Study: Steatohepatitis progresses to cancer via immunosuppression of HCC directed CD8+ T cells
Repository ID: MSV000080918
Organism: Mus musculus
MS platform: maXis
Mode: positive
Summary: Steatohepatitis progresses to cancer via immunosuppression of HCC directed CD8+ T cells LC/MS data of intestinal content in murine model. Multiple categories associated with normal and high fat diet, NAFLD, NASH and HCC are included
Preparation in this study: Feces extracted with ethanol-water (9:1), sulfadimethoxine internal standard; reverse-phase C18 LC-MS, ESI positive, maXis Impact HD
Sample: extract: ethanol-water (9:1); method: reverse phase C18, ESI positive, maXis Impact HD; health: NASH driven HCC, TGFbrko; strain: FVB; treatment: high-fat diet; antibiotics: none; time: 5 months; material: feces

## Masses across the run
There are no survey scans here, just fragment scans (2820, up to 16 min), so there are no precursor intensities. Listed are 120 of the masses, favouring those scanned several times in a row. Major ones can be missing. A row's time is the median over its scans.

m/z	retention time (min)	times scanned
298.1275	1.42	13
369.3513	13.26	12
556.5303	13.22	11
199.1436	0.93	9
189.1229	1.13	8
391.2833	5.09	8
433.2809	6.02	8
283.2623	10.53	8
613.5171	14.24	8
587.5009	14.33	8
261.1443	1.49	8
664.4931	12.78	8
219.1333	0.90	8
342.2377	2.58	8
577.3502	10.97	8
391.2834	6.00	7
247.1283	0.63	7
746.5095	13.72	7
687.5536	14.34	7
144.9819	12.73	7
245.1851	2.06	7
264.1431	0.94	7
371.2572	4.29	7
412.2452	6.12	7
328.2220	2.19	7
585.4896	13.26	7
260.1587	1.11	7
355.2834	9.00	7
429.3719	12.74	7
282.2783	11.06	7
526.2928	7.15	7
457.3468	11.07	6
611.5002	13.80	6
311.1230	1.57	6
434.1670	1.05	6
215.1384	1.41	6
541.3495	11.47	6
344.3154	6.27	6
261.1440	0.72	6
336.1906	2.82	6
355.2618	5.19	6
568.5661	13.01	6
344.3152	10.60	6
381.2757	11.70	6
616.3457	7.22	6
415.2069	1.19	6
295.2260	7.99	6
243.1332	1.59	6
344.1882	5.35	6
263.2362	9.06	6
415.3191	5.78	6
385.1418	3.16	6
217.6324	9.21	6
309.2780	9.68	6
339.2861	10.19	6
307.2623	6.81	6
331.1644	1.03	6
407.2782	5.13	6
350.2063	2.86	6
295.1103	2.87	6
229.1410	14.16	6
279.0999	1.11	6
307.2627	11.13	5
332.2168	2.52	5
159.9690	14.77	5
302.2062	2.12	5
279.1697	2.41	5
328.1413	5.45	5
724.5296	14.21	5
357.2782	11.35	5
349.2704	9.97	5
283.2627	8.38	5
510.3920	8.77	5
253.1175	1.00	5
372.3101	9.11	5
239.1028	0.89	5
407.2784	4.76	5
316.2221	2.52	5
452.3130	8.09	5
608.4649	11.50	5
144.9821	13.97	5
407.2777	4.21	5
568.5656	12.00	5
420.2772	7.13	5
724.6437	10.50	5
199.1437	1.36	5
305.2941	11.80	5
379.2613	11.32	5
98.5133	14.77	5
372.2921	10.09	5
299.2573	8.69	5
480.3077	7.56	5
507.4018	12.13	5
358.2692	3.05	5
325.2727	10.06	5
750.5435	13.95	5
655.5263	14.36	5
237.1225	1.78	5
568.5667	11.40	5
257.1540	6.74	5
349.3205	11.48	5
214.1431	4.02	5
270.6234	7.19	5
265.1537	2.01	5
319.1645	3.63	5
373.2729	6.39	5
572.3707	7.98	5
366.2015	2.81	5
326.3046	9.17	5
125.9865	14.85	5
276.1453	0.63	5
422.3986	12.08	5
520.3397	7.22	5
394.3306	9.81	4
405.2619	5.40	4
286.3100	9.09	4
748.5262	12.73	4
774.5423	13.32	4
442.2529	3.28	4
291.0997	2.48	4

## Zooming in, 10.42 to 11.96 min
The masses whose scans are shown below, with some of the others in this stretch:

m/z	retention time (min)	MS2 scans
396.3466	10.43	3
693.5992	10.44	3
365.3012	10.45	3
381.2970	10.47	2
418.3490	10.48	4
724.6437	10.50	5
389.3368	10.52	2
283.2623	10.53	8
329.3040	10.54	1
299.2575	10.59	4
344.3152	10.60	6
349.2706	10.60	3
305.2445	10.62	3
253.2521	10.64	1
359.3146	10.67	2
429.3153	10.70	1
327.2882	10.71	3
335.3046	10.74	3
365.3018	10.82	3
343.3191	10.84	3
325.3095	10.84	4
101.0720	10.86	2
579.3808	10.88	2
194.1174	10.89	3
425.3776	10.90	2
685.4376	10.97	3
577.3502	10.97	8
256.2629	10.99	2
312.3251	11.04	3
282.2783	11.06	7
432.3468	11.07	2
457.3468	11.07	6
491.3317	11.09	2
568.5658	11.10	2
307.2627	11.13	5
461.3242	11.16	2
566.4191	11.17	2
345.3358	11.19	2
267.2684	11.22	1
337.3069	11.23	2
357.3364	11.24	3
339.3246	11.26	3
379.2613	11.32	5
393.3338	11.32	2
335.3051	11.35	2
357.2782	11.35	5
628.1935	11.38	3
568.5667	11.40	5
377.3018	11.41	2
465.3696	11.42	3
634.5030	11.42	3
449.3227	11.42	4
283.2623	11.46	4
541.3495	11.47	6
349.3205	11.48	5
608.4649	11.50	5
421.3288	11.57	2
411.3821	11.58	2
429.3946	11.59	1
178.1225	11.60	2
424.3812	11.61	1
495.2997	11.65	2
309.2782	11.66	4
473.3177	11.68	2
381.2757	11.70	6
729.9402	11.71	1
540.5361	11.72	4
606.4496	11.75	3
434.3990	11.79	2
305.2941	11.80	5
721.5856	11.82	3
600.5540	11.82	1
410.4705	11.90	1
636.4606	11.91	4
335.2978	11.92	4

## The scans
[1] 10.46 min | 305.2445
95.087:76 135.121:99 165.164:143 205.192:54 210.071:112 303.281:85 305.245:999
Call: Composition C18H34NaO2+; not identified further. Another ion of the same compound would help confirm this.

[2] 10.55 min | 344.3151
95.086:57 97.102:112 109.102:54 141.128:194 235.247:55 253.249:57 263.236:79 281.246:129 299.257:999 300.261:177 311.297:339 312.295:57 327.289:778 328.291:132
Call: Composition C20H42NO3+; not identified further. This scan alone may not settle the call.

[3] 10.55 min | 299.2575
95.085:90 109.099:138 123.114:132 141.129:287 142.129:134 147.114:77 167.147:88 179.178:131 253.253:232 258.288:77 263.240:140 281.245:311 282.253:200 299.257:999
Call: Composition C18H35O3+; not identified further.

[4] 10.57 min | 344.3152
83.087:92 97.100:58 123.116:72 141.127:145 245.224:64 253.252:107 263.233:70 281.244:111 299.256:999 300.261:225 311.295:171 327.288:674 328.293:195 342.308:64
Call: Composition C20H42NO3+; not identified further. This scan alone may not settle the call.

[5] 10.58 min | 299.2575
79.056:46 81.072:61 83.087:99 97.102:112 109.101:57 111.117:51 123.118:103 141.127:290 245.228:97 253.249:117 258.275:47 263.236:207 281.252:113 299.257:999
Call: Composition C18H35O3+; not identified further. This scan alone may not settle the call.

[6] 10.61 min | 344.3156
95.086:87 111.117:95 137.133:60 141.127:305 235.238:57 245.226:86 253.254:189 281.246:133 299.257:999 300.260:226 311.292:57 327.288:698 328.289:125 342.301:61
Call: Ion C20H42NO3+, likely [M+NH4]+ of C20H38O3; structure open.
Ranked candidates for C20H38O3 [M+NH4]+:
ethyl 10-oxooctadecanoate, CCCCCCCCC(=O)CCCCCCCCC(=O)OCC 0.15
something else 0.85
Peak assignments:
327.288: C20H39O3+ (loss of NH3)
299.257: C18H35O3+ (loss of C2H7N)
253.254: C17H33O+ (loss of C3H9NO2)
245.226: C18H29+
141.127: C9H17O+
137.133: C10H17+
111.117: C8H15+
95.086: C7H11+

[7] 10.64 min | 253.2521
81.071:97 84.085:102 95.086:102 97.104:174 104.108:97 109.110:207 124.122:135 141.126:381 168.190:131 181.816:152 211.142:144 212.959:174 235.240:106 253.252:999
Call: Composition C17H33O+; not identified further. May be an in-source fragment. Much of the strong signal is not assigned to this ion.

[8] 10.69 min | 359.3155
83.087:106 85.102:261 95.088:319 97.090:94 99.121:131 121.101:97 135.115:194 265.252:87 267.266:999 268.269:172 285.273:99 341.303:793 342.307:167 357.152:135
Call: Composition C21H43O4+; not identified further. Much of the strong signal is not assigned to this ion.

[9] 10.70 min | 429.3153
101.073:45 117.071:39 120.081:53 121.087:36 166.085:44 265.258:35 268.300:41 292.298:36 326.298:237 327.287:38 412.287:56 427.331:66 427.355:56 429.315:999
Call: Small ions: 121.087 C5H13O3+, 120.081 C8H10N+, 117.071 C9H9+.

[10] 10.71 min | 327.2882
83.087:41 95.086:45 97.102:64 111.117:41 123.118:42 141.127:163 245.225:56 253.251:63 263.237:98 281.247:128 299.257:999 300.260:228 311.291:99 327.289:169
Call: Composition C20H39O3+; not identified further. This scan alone may not settle the call.

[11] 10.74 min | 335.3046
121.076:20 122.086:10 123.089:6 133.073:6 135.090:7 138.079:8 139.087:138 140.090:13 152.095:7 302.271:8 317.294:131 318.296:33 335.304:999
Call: Tentative composition C21H39N2O+. This scan alone may not settle the call.

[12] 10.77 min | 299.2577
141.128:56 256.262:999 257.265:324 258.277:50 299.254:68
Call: Composition C18H35O3+; not identified further. This scan alone may not settle the call. Much of the strong signal is not assigned to this ion.

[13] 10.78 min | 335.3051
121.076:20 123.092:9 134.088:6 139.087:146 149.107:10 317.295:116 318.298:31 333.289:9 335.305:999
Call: Tentative composition C21H39N2O+.
Peak assignments:
335.305: C21H39N2O+ (precursor)
317.295: C21H37N2+ (loss of H2O)
139.087: C7H11N2O+ (loss of C14H28)
123.092: C7H11N2+
121.076: C7H9N2+

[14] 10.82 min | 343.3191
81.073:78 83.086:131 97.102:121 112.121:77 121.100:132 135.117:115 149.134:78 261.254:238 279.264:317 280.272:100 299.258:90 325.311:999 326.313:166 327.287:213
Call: Ion C21H43O3+, likely [M+H]+ of C21H42O3; structure open.
Ranked candidates for C21H42O3 [M+H]+:
Propylene glycol monostearate, CCCCCCCCCCCCCCCCCC(=O)OCC(C)O 0.47
3-hydroxyhenicosanoic acid, CCCCCCCCCCCCCCCCCCC(O)CC(=O)O 0.06
methyl 2-hydroxyicosanoate, CCCCCCCCCCCCCCCCCCC(O)C(=O)OC 0.04
something else 0.43
Peak assignments:
325.311: C21H41O2+ (loss of H2O)
299.258: C18H35O3+ (loss of C3H8)
135.117: C10H15+
97.102: C7H13+
83.086: C6H11+

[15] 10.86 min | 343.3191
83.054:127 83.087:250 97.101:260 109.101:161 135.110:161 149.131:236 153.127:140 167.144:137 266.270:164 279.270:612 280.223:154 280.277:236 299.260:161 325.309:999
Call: Composition C21H43O3+; not identified further.
Ranked candidates for C21H42O3 [M+H]+:
Propylene glycol monostearate, CCCCCCCCCCCCCCCCCC(=O)OCC(C)O 0.47
14-hydroxyhenicosanoic acid, CCCCCCCC(O)CCCCCCCCCCCCC(=O)O 0.04
15-hydroxyhenicosanoic acid, CCCCCCC(O)CCCCCCCCCCCCCC(=O)O 0.04
something else 0.45
Peak assignments:
325.309: C21H41O2+ (loss of H2O)
299.260: C18H35O3+ (loss of C3H8)
279.270: C19H35O+
167.144: C11H19O+
153.127: C10H17O+
109.101: C8H13+
97.101: C7H13+

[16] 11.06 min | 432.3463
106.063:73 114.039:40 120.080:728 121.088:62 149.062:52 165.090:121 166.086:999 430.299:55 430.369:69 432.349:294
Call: N-Stearoyl phenylalanine, CCCCCCCCCCCCCCCCCC(=O)NC(Cc1ccccc1)C(=O)O or a close isomer (C27H45NO3, [M+H]+).
Peak assignments:
432.349: C27H46NO3+ (precursor)
166.086: C9H12NO2+
120.080: C8H10N+

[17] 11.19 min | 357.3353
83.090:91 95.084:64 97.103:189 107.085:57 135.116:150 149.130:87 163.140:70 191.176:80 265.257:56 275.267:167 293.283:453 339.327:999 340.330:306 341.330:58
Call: Ion C22H45O3+, likely [M+H]+ of C22H44O3; structure open.
Peak assignments:
339.327: C22H43O2+ (loss of H2O)
293.283: C20H37O+

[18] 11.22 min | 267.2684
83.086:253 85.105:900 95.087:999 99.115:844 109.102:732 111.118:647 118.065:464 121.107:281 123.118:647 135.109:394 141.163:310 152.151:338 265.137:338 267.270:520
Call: Ion C18H35O+, likely [M+H]+ of C18H34O; structure open. Much of the strong signal is not assigned to this ion.

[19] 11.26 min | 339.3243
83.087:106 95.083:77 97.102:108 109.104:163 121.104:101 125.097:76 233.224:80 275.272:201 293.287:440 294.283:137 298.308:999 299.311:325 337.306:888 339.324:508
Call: Appears at about the same time as scan 17, and together they fit one molecule, C22H44O3, as [M+H]+ there and [M+H-H2O]+ here. From this scan alone: Small ions: 125.097 C8H13O+, 97.102 C7H13+, 83.087 C6H11+.

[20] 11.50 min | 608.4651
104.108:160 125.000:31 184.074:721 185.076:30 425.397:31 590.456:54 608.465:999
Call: LPC 24:0, C32H66NO7P, [M+H]+; lysophosphatidylcholine by its class-specific fragments.
Peak assignments:
608.465: C32H67NO7P+ (precursor)
590.456: C32H65NO6P+ (loss of H2O)
184.074: C5H15NO4P+
125.000: C2H6O4P+
104.108: C5H14NO+

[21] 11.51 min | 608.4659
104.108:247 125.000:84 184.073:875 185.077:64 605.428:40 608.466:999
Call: Level 3: LPC 24:0 | C32H66NO7P | [M+H]+.
Peak assignments:
608.466: C32H67NO7P+ (precursor)
184.073: C5H15NO4P+
125.000: C2H6O4P+
104.108: C5H14NO+

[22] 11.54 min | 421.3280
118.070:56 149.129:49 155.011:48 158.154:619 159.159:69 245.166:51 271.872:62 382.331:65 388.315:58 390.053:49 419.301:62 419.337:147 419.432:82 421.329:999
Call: Small ions: 149.129 C6H17N2O2+.

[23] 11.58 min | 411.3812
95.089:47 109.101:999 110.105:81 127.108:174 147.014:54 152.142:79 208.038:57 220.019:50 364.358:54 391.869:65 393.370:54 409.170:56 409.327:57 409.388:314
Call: Tentative composition C26H51O3+.
Peak assignments:
109.101: C8H13+

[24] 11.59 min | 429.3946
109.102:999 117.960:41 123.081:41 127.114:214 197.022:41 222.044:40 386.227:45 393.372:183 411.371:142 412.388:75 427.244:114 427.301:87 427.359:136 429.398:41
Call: Small ions: 109.102 C8H13+. Tentative formulas, best first: C26H53O4+ 0.24.

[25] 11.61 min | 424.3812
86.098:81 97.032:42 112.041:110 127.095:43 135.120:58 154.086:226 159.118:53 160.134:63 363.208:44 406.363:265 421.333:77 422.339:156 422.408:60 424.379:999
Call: Small ions: 160.134 C8H18NO2+, 159.118 C12H15+.

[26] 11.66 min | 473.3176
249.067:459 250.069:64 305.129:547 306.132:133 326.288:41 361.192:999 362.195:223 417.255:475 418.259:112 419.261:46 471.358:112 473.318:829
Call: Ion C29H46O3P+, likely [M+H]+ of C29H45O3P; structure open. Class: Benzene and substituted derivatives.
Ranked candidates for C29H45O3P [M+H]+:
CC(C)(C)c1ccc(OP(C)(=O)Oc2ccc(C(C)(C)C)cc2C(C)(C)C)c(C(C)(C)C)c1 0.25
bis(2,4-ditert-butylphenyl) methyl phosphite, COP(Oc1ccc(C(C)(C)C)cc1C(C)(C)C)Oc1ccc(C(C)(C)C)cc1C(C)(C)C 0.14
Cc1cc(C(C)(C)C)c(OP(O)Oc2ccc(C(C)(C)C)cc2C(C)(C)C)c(C(C)(C)C)c1 0.11
something else 0.50
Peak assignments:
473.318: C29H46O3P+ (precursor)
417.255: C25H38O3P+ (loss of C4H8)
361.192: C21H30O3P+ (loss of C8H16)
305.129: C17H22O3P+ (loss of C12H24)
249.067: C13H14O3P+

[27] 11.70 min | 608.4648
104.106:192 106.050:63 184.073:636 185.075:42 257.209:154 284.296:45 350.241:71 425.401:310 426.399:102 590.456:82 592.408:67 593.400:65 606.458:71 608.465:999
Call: [M+H]+ of LPC 24:0, C32H66NO7P (rule-based lipid annotation).
Peak assignments:
608.465: C32H67NO7P+ (precursor)
590.456: C32H65NO6P+ (loss of H2O)
425.401: C27H53O3+ (loss of C5H14NO4P)
284.296: C18H38NO+
184.073: C5H15NO4P+
106.050: C3H8NO3+
104.106: C5H14NO+

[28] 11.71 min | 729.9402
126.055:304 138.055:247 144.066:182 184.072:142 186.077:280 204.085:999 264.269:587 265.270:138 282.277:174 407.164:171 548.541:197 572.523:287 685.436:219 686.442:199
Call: Small ions: 144.066 C6H10NO3+, 126.055 C6H8NO2+.

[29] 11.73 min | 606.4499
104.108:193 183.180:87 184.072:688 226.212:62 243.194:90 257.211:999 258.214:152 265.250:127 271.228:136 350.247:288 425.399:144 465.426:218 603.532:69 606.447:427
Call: Composition C32H65NO7P+; not identified further.
Peak assignments:
606.447: C32H65NO7P+ (precursor)
425.399: C27H53O3+ (loss of C5H12NO4P)
350.247: C17H37NO4P+
271.228: C16H31O3+
257.211: C15H29O3+
104.108: C5H14NO+

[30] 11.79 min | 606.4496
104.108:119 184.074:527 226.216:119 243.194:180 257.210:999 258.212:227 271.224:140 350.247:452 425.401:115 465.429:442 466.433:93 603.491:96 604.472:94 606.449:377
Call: Composition C32H65NO7P+; not identified further. Class: Glycerophospholipids.
Peak assignments:
606.449: C32H65NO7P+ (precursor)
465.429: C30H57O3+ (loss of C2H8NO4P)
425.401: C27H53O3+ (loss of C5H12NO4P)
350.247: C17H37NO4P+
257.210: C15H29O3+
184.074: C5H15NO4P+
104.108: C5H14NO+

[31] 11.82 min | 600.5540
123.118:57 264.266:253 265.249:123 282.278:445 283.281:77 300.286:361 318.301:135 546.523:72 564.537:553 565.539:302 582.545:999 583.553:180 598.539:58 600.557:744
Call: Ion C36H74NO5+, likely [M+H]+ of C36H73NO5; structure open.
Peak assignments:
600.557: C36H74NO5+ (precursor)
582.545: C36H72NO4+ (loss of H2O)
564.537: C36H70NO3+ (loss of 2 H2O)
546.523: C36H68NO2+ (loss of 3 H2O)
318.301: C18H40NO3+
282.278: C18H36NO+

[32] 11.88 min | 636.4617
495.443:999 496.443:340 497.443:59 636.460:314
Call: Lipid: PE 28:0 (C33H66NO8P, [M+H]+).
Peak assignments:
636.460: C33H67NO8P+ (precursor)
495.443: C31H59O4+ (loss of C2H8NO4P)

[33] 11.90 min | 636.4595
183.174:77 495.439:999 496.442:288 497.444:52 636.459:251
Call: Fragments are those of a phosphatidylethanolamine. Mass fits PE 28:0, C33H66NO8P, as [M+H]+.
Peak assignments:
636.459: C33H67NO8P+ (precursor)
495.439: C31H59O4+ (loss of C2H8NO4P)
183.174: C12H23O+

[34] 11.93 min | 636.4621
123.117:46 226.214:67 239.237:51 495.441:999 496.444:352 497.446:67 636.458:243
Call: Fragments are those of a phosphatidylethanolamine. Mass fits PE 28:0, C33H66NO8P, as [M+H]+.
Peak assignments:
636.458: C33H67NO8P+ (precursor)
495.441: C31H59O4+ (loss of C2H8NO4P)
239.237: C16H31O+
123.117: C9H15+

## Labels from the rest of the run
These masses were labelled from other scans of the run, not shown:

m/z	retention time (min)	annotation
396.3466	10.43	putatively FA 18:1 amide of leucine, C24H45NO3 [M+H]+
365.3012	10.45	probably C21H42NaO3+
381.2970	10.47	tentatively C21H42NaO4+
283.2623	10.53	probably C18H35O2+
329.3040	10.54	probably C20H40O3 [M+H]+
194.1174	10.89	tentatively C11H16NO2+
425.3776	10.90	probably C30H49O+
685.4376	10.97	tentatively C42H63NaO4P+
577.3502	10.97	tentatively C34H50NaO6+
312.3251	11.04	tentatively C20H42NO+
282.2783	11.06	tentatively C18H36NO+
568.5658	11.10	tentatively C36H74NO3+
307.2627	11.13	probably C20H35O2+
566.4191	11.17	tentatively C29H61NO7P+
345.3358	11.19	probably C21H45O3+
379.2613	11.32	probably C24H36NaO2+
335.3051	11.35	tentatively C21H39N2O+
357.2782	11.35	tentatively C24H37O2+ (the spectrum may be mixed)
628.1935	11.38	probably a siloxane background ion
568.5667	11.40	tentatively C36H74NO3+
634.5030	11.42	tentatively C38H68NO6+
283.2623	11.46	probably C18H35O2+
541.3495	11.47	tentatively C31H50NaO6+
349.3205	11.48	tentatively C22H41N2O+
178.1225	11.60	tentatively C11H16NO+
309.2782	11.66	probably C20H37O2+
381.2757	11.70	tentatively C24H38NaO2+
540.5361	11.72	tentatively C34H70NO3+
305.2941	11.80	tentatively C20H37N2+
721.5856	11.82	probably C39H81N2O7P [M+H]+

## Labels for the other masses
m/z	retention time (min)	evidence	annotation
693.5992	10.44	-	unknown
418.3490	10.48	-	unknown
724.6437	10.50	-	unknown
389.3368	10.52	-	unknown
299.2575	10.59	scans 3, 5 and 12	probably C18H35O3+
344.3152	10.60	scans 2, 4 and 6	probably C20H38O3 [M+NH4]+
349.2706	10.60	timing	probably [M+Na]+ of the molecule that gives 344.3152 (C20H38O3)
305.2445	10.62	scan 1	probably C18H34NaO2+
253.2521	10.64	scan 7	probably C17H33O+ (the spectrum may be mixed)
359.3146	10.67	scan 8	probably C21H43O4+ (the spectrum may be mixed)
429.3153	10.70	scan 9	unknown
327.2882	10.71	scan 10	probably C20H39O3+
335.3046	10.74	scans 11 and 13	tentatively C21H39N2O+
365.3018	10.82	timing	probably [M+Na]+ of the molecule that gives 343.3191 (C21H42O3)
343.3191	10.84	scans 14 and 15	probably C21H42O3 [M+H]+
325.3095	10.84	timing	probably [M+H-H2O]+ of the molecule that gives 343.3191 (C21H42O3)
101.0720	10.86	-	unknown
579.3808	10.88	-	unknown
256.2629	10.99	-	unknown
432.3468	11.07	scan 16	N-Stearoyl phenylalanine or an isomer, C27H45NO3 [M+H]+
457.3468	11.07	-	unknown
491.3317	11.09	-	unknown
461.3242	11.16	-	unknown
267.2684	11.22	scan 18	probably C18H34O [M+H]+ (the spectrum may be mixed)
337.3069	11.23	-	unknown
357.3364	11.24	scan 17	probably C22H44O3 [M+H]+
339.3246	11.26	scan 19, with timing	probably [M+H-H2O]+ of the molecule that gives 357.3364 (C22H44O3)
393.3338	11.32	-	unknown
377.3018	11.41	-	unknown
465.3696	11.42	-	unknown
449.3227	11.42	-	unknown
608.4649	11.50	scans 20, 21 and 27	LPC 24:0, C32H66NO7P [M+H]+
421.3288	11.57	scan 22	unknown
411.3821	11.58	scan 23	tentatively C26H51O3+
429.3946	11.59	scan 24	unknown
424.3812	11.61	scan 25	unknown
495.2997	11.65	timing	probably [M+Na]+ of the molecule that gives 473.3177 (C29H45O3P)
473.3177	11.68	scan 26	probably C29H45O3P [M+H]+
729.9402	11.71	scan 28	unknown
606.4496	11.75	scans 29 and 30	C32H65NO7P+
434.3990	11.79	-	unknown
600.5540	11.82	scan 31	probably C36H73NO5 [M+H]+
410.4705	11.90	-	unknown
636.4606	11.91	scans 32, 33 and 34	PE 28:0, C33H66NO8P [M+H]+
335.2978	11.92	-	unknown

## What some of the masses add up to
- At 10.60 min, 2 masses probably come from one molecule, C20H38O3: 344.3152 [M+NH4]+ and 349.2706 [M+Na]+.
- At 10.84 min, 3 masses probably come from one molecule, C21H42O3: 343.3191 [M+H]+, 365.3018 [M+Na]+ and 325.3095 [M+H-H2O]+.
- At 11.24 min, 2 masses probably come from one molecule, C22H44O3: 357.3364 [M+H]+ and 339.3246 [M+H-H2O]+.
- At 11.68 min, 2 masses probably come from one molecule, C29H45O3P: 473.3177 [M+H]+ and 495.2997 [M+Na]+.